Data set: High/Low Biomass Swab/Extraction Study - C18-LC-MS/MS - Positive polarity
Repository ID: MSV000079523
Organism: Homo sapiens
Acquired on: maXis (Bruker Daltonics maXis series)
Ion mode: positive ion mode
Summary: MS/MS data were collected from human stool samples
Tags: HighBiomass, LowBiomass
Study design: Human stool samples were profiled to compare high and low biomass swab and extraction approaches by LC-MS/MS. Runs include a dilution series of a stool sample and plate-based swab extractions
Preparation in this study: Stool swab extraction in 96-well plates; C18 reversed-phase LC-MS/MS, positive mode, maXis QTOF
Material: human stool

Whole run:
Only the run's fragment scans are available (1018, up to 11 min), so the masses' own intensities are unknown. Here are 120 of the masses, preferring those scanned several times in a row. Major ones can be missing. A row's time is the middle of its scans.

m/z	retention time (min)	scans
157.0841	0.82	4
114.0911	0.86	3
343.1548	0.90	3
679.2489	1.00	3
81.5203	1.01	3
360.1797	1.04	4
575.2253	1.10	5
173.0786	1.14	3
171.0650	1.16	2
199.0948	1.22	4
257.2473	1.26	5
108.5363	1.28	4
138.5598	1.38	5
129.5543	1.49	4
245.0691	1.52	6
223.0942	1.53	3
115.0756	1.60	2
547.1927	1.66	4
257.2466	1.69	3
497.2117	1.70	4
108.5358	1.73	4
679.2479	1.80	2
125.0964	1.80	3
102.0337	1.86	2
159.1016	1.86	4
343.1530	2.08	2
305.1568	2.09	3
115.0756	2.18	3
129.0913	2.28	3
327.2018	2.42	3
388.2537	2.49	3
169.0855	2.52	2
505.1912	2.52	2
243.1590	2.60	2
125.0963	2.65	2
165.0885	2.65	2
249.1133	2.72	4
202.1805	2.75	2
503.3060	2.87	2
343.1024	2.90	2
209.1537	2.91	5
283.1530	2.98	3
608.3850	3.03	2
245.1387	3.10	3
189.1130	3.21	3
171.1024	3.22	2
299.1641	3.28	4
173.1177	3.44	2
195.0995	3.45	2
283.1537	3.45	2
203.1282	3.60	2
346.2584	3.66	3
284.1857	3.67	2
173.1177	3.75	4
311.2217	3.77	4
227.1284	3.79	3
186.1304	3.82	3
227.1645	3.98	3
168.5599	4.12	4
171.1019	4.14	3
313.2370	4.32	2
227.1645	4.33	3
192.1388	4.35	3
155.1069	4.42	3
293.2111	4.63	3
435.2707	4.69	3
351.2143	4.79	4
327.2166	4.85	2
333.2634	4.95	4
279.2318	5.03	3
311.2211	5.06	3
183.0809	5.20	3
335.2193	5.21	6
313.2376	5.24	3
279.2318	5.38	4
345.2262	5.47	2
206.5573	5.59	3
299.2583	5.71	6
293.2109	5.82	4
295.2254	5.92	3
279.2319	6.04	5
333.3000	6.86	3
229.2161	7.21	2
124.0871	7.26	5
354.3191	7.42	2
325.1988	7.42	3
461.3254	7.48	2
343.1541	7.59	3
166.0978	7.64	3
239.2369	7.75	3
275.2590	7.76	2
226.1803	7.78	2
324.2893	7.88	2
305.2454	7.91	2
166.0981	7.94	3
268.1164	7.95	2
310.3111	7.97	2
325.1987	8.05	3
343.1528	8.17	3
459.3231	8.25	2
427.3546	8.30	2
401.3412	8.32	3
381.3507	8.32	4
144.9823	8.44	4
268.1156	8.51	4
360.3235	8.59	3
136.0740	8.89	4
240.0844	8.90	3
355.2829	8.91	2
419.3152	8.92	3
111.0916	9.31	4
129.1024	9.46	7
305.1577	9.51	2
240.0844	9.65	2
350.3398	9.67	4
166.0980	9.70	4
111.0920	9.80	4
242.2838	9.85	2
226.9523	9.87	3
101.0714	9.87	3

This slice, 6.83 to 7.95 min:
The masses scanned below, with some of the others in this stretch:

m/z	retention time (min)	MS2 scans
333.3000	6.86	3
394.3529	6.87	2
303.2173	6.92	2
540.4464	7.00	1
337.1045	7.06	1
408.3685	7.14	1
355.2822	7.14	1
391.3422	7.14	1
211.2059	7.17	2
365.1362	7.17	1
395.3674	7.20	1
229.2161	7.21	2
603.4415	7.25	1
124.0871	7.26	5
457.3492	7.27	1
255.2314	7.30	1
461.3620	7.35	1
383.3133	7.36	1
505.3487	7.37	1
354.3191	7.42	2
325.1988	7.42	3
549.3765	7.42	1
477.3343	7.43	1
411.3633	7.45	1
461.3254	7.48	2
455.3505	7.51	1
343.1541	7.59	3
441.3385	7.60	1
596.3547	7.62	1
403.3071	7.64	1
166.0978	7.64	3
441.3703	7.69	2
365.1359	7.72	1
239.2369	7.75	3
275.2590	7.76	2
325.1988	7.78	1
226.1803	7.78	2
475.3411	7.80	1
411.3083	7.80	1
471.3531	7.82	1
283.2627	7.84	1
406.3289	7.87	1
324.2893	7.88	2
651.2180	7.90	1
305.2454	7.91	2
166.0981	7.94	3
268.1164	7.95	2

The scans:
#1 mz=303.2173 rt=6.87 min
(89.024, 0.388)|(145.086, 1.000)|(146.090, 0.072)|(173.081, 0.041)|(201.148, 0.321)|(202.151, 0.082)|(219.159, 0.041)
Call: Likely formula C16H30O5 ([M+H]+, ion C16H31O5+). Class: Fatty Acyls.
Candidates for C16H30O5 [M+H]+, with the chance of each:
- 0.50 dibutyl 2-butoxybutanedioate, CCCCOC(=O)CC(OCCCC)C(=O)OCCCC
- 0.15 bis(2-methylpropyl) 2-(2-methylpropoxy)butanedioate, CC(C)COC(=O)CC(OCC(C)C)C(=O)OCC(C)C
- 0.35 not listed
Annotated peaks:
- 89.024 C3H5O3+
- 145.086 C7H13O3+
- 173.081 C8H13O4+
- 201.148 C11H21O3+
- 219.159 C11H23O4+ (loss of C5H8O)

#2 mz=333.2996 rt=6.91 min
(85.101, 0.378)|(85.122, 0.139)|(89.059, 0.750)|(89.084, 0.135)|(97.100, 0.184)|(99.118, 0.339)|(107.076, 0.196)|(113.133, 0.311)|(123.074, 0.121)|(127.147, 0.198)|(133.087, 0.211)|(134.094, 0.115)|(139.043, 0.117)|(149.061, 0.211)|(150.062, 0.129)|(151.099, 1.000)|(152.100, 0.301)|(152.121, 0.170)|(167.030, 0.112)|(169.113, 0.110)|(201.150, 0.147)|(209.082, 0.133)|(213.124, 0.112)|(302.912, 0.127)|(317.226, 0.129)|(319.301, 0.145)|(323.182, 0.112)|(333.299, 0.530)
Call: Ion formula probably C19H41O4+. Much of the strong signal is not assigned to this ion.

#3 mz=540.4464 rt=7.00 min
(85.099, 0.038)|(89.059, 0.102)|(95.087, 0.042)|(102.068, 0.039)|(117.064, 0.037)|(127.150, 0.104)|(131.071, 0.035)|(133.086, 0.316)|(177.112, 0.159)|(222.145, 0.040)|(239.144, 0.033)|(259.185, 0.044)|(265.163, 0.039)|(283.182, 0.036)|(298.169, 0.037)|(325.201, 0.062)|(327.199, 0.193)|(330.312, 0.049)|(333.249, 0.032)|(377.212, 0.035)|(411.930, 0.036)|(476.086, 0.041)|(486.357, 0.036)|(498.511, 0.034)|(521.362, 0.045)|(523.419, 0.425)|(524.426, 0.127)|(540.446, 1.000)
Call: Ion formula probably C28H62NO8+.
Candidates for C28H58O8 [M+NH4]+, with the chance of each:
- 0.45 CCCCCCCCCCCCCCOCCOCCOCCOCCOCCOCCOCCO
- 0.55 not listed
Annotated peaks:
- 131.071 C6H11O3+
- 265.163 C12H25O6+
- 327.199 C14H31O8+
- 523.419 C28H59O8+ (loss of NH3)
- 540.446 C28H62NO8+ precursor

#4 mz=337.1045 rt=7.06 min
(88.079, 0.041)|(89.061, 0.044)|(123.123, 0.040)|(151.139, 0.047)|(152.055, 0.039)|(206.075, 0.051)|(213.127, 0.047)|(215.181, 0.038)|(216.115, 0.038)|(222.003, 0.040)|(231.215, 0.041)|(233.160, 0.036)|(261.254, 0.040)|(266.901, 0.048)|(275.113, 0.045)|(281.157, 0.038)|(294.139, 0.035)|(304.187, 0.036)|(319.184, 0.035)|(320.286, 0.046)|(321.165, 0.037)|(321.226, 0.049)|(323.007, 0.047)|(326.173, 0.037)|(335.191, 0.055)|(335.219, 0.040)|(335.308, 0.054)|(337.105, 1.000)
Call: Ion formula probably C18H18NaO5+. Another ion of the same compound would help confirm this.

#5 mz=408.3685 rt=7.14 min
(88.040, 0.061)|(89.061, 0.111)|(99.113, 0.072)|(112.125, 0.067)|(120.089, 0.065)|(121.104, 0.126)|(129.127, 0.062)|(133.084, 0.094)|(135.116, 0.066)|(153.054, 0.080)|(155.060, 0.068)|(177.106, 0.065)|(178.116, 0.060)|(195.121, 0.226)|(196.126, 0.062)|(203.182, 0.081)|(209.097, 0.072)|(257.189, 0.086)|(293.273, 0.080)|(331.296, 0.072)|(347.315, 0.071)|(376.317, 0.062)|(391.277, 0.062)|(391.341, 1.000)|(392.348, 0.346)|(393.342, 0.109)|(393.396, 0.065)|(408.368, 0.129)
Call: [M+NH4]+ of C22H46O5; a weak lead is 2-[2-[2-(2-tetradecoxyethoxy)ethoxy]ethoxy]ethanol, CCCCCCCCCCCCCCOCCOCCOCCOCCO or something close to it. Class: Organooxygen compounds. This scan alone may not settle the call.
Annotated peaks:
- 129.127 C8H17O+
- 135.116 C10H15+
- 195.121 C8H19O5+
- 347.315 C20H43O4+ (loss of C2H7NO)
- 391.341 C22H47O5+ (loss of NH3)
- 408.368 C22H50NO5+ precursor

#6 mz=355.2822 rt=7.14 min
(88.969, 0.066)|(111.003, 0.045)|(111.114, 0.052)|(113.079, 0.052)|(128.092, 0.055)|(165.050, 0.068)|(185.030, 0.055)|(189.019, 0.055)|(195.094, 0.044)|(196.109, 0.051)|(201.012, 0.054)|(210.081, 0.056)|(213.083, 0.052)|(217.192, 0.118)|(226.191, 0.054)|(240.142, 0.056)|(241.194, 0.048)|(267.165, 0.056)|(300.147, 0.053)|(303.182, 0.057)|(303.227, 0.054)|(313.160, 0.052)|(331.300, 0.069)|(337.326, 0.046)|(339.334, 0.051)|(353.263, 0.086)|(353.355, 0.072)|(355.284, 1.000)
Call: Ion formula probably C19H40NaO4+. Another ion of the same compound would help confirm this.

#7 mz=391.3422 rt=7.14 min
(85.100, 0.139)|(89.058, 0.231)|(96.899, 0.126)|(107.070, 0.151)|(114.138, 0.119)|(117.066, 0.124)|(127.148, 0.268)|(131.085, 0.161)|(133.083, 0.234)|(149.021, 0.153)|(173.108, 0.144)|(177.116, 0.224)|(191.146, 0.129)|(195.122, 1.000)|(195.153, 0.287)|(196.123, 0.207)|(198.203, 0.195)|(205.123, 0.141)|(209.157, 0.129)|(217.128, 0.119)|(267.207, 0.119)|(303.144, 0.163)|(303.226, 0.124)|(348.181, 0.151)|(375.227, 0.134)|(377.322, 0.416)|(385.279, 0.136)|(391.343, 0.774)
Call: Comes out with scan 5, and the two masses fit one molecule, C22H46O5, as [M+NH4]+ there and [M+H]+ here. So this ion is probably C22H47O5+.

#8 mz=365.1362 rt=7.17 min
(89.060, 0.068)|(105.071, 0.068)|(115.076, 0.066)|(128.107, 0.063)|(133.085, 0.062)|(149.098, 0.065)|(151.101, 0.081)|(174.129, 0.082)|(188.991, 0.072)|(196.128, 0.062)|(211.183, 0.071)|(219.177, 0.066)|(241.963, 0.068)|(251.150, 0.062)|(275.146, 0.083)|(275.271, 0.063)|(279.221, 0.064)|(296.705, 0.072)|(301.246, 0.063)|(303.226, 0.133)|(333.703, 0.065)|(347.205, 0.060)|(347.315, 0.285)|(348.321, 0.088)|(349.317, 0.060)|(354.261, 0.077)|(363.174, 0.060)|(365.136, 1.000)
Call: The ion is C20H22NaO5+. Another ion of the same compound would help confirm this.

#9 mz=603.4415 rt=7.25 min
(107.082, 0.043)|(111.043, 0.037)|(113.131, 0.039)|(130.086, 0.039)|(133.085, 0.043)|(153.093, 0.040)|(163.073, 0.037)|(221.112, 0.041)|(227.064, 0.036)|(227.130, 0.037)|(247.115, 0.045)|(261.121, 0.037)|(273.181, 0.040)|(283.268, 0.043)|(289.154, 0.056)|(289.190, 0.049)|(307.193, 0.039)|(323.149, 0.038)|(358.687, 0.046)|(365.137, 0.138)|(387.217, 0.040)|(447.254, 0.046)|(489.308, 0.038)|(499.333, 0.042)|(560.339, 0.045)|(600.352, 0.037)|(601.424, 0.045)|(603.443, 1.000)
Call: Small ions: 113.131 C8H17+.

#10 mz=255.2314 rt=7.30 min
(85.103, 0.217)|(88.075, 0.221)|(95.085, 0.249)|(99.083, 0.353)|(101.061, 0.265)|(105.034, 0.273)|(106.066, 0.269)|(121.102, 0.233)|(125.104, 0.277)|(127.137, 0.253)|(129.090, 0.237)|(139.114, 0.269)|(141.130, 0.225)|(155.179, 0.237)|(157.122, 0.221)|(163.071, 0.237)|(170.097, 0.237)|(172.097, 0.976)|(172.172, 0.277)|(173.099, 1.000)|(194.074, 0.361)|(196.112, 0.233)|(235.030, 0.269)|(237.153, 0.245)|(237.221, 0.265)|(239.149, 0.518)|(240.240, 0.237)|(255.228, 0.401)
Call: Mass differences fit H2O to 237.221. Small ions: 155.179 C11H23+, 101.061 C5H9O2+.

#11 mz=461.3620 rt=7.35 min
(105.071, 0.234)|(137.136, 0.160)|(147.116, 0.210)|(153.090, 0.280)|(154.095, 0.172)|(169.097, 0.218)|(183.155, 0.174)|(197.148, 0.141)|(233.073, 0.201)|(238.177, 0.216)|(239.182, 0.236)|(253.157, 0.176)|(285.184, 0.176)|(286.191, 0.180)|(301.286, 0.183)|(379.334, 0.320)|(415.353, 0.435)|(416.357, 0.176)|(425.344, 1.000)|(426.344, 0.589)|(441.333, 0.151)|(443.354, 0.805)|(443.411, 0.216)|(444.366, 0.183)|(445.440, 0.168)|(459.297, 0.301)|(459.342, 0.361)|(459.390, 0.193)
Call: Ion formula probably C29H49O4+.

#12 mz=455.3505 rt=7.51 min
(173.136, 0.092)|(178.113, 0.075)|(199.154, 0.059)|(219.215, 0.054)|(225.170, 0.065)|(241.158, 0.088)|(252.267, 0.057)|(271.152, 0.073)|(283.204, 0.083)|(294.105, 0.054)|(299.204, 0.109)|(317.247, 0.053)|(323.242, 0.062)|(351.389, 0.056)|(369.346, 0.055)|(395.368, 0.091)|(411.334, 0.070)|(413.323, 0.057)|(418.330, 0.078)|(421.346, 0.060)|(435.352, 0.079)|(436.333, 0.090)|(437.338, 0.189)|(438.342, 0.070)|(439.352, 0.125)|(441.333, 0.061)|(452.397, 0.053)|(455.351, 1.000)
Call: Ion formula probably C30H47O3+. This scan alone may not settle the call.

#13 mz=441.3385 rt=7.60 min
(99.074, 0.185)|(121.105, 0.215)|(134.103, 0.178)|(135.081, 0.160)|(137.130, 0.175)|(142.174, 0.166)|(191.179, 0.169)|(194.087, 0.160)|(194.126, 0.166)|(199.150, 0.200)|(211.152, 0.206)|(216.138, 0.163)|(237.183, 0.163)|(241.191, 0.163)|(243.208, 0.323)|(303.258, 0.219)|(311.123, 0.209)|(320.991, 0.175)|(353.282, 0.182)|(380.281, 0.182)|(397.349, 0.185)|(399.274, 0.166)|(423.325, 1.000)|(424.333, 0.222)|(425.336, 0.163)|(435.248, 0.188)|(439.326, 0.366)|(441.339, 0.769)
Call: Ion formula probably C29H45O3+. Much of the strong signal is not assigned to this ion.

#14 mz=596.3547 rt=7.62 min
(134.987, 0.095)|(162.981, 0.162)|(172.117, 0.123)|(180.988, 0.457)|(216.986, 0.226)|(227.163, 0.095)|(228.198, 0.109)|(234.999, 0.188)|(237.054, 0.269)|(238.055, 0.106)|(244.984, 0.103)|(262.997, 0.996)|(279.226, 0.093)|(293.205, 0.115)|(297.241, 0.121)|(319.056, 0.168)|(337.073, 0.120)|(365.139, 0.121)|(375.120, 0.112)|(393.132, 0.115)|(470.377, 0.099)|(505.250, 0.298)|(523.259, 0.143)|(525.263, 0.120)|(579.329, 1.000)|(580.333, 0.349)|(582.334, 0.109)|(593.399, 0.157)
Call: Ion formula probably C28H55NO10P+.

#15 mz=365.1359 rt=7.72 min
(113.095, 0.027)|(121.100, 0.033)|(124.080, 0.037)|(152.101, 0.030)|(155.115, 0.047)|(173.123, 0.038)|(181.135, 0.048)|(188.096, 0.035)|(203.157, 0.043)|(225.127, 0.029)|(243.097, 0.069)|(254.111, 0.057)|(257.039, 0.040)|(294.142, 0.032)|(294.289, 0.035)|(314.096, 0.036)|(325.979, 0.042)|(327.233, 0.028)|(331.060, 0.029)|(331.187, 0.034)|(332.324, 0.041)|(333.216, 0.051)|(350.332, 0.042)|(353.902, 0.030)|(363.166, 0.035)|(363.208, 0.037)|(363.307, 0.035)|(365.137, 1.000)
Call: The ion is C20H22NaO5+. Another ion of the same compound would help confirm this.

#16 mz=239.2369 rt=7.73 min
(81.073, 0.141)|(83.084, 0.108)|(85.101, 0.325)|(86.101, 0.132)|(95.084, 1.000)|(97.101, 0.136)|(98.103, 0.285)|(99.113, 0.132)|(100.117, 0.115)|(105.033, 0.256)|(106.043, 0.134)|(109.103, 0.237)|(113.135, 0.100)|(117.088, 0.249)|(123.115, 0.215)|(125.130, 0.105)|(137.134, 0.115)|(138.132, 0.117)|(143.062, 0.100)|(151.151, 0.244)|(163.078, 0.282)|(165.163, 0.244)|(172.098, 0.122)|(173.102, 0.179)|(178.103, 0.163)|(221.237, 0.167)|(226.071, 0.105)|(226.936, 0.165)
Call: Ion formula probably C16H31O+. Much of the strong signal is not assigned to this ion.

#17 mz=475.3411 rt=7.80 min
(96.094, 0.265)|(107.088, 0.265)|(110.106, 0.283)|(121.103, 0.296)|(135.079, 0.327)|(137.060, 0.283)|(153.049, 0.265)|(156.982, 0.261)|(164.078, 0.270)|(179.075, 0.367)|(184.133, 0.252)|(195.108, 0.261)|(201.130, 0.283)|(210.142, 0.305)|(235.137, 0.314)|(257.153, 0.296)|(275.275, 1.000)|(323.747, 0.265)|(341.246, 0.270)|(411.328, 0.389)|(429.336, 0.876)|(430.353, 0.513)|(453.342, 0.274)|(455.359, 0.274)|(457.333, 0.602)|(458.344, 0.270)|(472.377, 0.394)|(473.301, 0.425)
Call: Ion formula probably C29H47O5+. Much of the strong signal is not assigned to this ion.

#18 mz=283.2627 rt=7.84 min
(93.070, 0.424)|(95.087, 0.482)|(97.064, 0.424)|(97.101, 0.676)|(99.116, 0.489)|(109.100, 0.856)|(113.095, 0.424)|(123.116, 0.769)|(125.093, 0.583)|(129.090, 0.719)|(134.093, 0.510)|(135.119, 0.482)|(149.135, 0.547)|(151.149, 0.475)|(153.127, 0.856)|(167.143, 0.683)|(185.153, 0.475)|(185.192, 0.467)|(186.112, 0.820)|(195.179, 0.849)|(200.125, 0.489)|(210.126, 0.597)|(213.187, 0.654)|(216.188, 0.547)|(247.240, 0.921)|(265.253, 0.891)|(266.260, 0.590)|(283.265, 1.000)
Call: The ion is C18H35O2+.
Annotated peaks:
- 93.070 C7H9+
- 97.064 C6H9O+
- 97.101 C7H13+
- 99.116 C7H15+
- 109.100 C8H13+
- 113.095 C7H13O+
- 123.116 C9H15+
- 129.090 C7H13O2+
- 151.149 C11H19+
- 153.127 C10H17O+
- 167.143 C11H19O+
- 185.153 C11H21O2+ (loss of C7H14)
- 247.240 C18H31+ (loss of 2 H2O)
- 265.253 C18H33O+ (loss of H2O)
- 283.265 C18H35O2+ precursor

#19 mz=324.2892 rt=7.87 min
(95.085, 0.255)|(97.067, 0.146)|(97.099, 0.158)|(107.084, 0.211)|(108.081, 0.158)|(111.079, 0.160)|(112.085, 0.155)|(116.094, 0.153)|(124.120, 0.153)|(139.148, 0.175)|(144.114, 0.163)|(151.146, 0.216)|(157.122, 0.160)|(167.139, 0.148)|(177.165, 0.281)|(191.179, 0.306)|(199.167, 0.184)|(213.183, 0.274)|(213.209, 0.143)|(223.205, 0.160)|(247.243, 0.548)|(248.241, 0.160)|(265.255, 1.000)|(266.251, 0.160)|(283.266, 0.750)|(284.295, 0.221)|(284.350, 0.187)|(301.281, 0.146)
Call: Ion formula probably C20H38NO2+.
Annotated peaks:
- 95.085 C7H11+
- 107.084 C8H11+
- 108.081 C7H10N+
- 139.148 C10H19+
- 157.122 C9H17O2+
- 177.165 C13H21+
- 191.179 C14H23+
- 223.205 C15H27O+
- 247.243 C18H31+ (loss of C2H7NO2)
- 265.255 C18H33O+ (loss of C2H5NO)
- 283.266 C18H35O2+ (loss of C2H3N)

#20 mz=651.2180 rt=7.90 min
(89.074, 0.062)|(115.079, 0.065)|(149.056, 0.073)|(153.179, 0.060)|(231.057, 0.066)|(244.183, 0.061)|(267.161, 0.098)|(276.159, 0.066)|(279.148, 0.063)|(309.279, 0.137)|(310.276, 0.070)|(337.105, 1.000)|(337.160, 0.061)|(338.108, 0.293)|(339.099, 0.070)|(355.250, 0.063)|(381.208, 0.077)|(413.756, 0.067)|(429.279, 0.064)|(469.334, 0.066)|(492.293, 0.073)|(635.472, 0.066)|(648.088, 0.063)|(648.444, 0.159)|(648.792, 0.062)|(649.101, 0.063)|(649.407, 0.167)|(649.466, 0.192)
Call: [2M+Na]+ of C18H18O5; best candidate, uncertain: Diethylene glycol dibenzoate, O=C(OCCOCCOC(=O)c1ccccc1)c1ccccc1. Another ion of the same compound would help confirm this.
Annotated peaks:
- 149.056 C7H10NaO2+
- 267.161 C15H23O4+
- 381.208 C24H29O4+

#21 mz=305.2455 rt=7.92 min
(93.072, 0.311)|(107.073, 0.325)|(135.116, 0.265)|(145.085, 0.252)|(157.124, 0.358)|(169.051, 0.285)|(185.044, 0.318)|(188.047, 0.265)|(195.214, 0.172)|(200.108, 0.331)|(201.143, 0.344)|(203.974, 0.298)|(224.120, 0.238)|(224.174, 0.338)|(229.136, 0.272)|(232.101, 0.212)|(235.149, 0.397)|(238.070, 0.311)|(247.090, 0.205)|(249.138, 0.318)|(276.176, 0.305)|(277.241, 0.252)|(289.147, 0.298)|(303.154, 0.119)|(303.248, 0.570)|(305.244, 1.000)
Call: Ion formula probably C18H34NaO2+. Another ion of the same compound would help confirm this. Much of the strong signal is not assigned to this ion.

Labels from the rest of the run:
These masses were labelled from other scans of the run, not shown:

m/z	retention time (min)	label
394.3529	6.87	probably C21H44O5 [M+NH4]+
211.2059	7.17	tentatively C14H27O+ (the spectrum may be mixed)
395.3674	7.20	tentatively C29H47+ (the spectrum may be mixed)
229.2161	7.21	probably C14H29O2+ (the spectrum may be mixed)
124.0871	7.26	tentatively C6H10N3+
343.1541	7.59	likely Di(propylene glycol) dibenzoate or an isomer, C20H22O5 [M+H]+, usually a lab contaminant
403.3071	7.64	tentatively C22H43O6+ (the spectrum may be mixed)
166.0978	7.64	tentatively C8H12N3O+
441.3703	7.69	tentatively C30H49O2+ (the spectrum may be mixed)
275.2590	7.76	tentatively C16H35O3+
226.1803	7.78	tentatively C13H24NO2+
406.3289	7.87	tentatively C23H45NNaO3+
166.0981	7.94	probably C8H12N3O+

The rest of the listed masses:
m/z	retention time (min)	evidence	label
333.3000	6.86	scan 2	tentatively C19H41O4+ (the spectrum may be mixed)
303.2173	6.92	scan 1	probably C16H30O5 [M+H]+
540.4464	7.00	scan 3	tentatively C28H62NO8+
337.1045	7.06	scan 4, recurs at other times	tentatively C18H18NaO5+ (perhaps background, or a peak's tail)
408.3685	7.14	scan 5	tentatively 2-[2-[2-(2-tetradecoxyethoxy)ethoxy]ethoxy]ethanol or an isomer, C22H46O5 [M+NH4]+, usually a lab contaminant
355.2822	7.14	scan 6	tentatively C19H40NaO4+
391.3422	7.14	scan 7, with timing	probably [M+H]+ of the molecule that gives 408.3685 (C22H46O5), usually a lab contaminant
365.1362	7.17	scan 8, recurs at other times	probably C20H22NaO5+ (perhaps background, or a peak's tail)
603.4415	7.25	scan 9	unlabelled
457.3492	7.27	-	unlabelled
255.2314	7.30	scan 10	unlabelled
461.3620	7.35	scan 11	tentatively C29H49O4+
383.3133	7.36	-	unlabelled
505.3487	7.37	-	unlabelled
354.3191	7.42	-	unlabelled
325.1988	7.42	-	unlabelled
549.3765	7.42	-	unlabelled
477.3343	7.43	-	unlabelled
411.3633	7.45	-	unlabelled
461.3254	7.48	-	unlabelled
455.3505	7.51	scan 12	tentatively C30H47O3+
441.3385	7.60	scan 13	tentatively C29H45O3+ (the spectrum may be mixed)
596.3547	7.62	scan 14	tentatively C28H55NO10P+
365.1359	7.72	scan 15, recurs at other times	probably C20H22NaO5+ (perhaps background, or a peak's tail)
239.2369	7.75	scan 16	tentatively C16H31O+ (the spectrum may be mixed)
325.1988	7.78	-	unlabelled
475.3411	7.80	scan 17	tentatively C29H47O5+ (the spectrum may be mixed)
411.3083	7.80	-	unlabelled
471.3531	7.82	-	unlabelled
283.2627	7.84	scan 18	C18H35O2+
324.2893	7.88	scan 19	tentatively C20H38NO2+
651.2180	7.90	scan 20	tentatively Diethylene glycol dibenzoate, C18H18O5 [2M+Na]+, usually a lab contaminant
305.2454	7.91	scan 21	tentatively C18H34NaO2+ (the spectrum may be mixed)
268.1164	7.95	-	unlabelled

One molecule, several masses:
- At 7.14 min, 2 masses probably come from one molecule, tentatively 2-[2-[2-(2-tetradecoxyethoxy)ethoxy]ethoxy]ethanol or an isomer (C22H46O5), usually a lab contaminant: 408.3685 [M+NH4]+ and 391.3422 [M+H]+.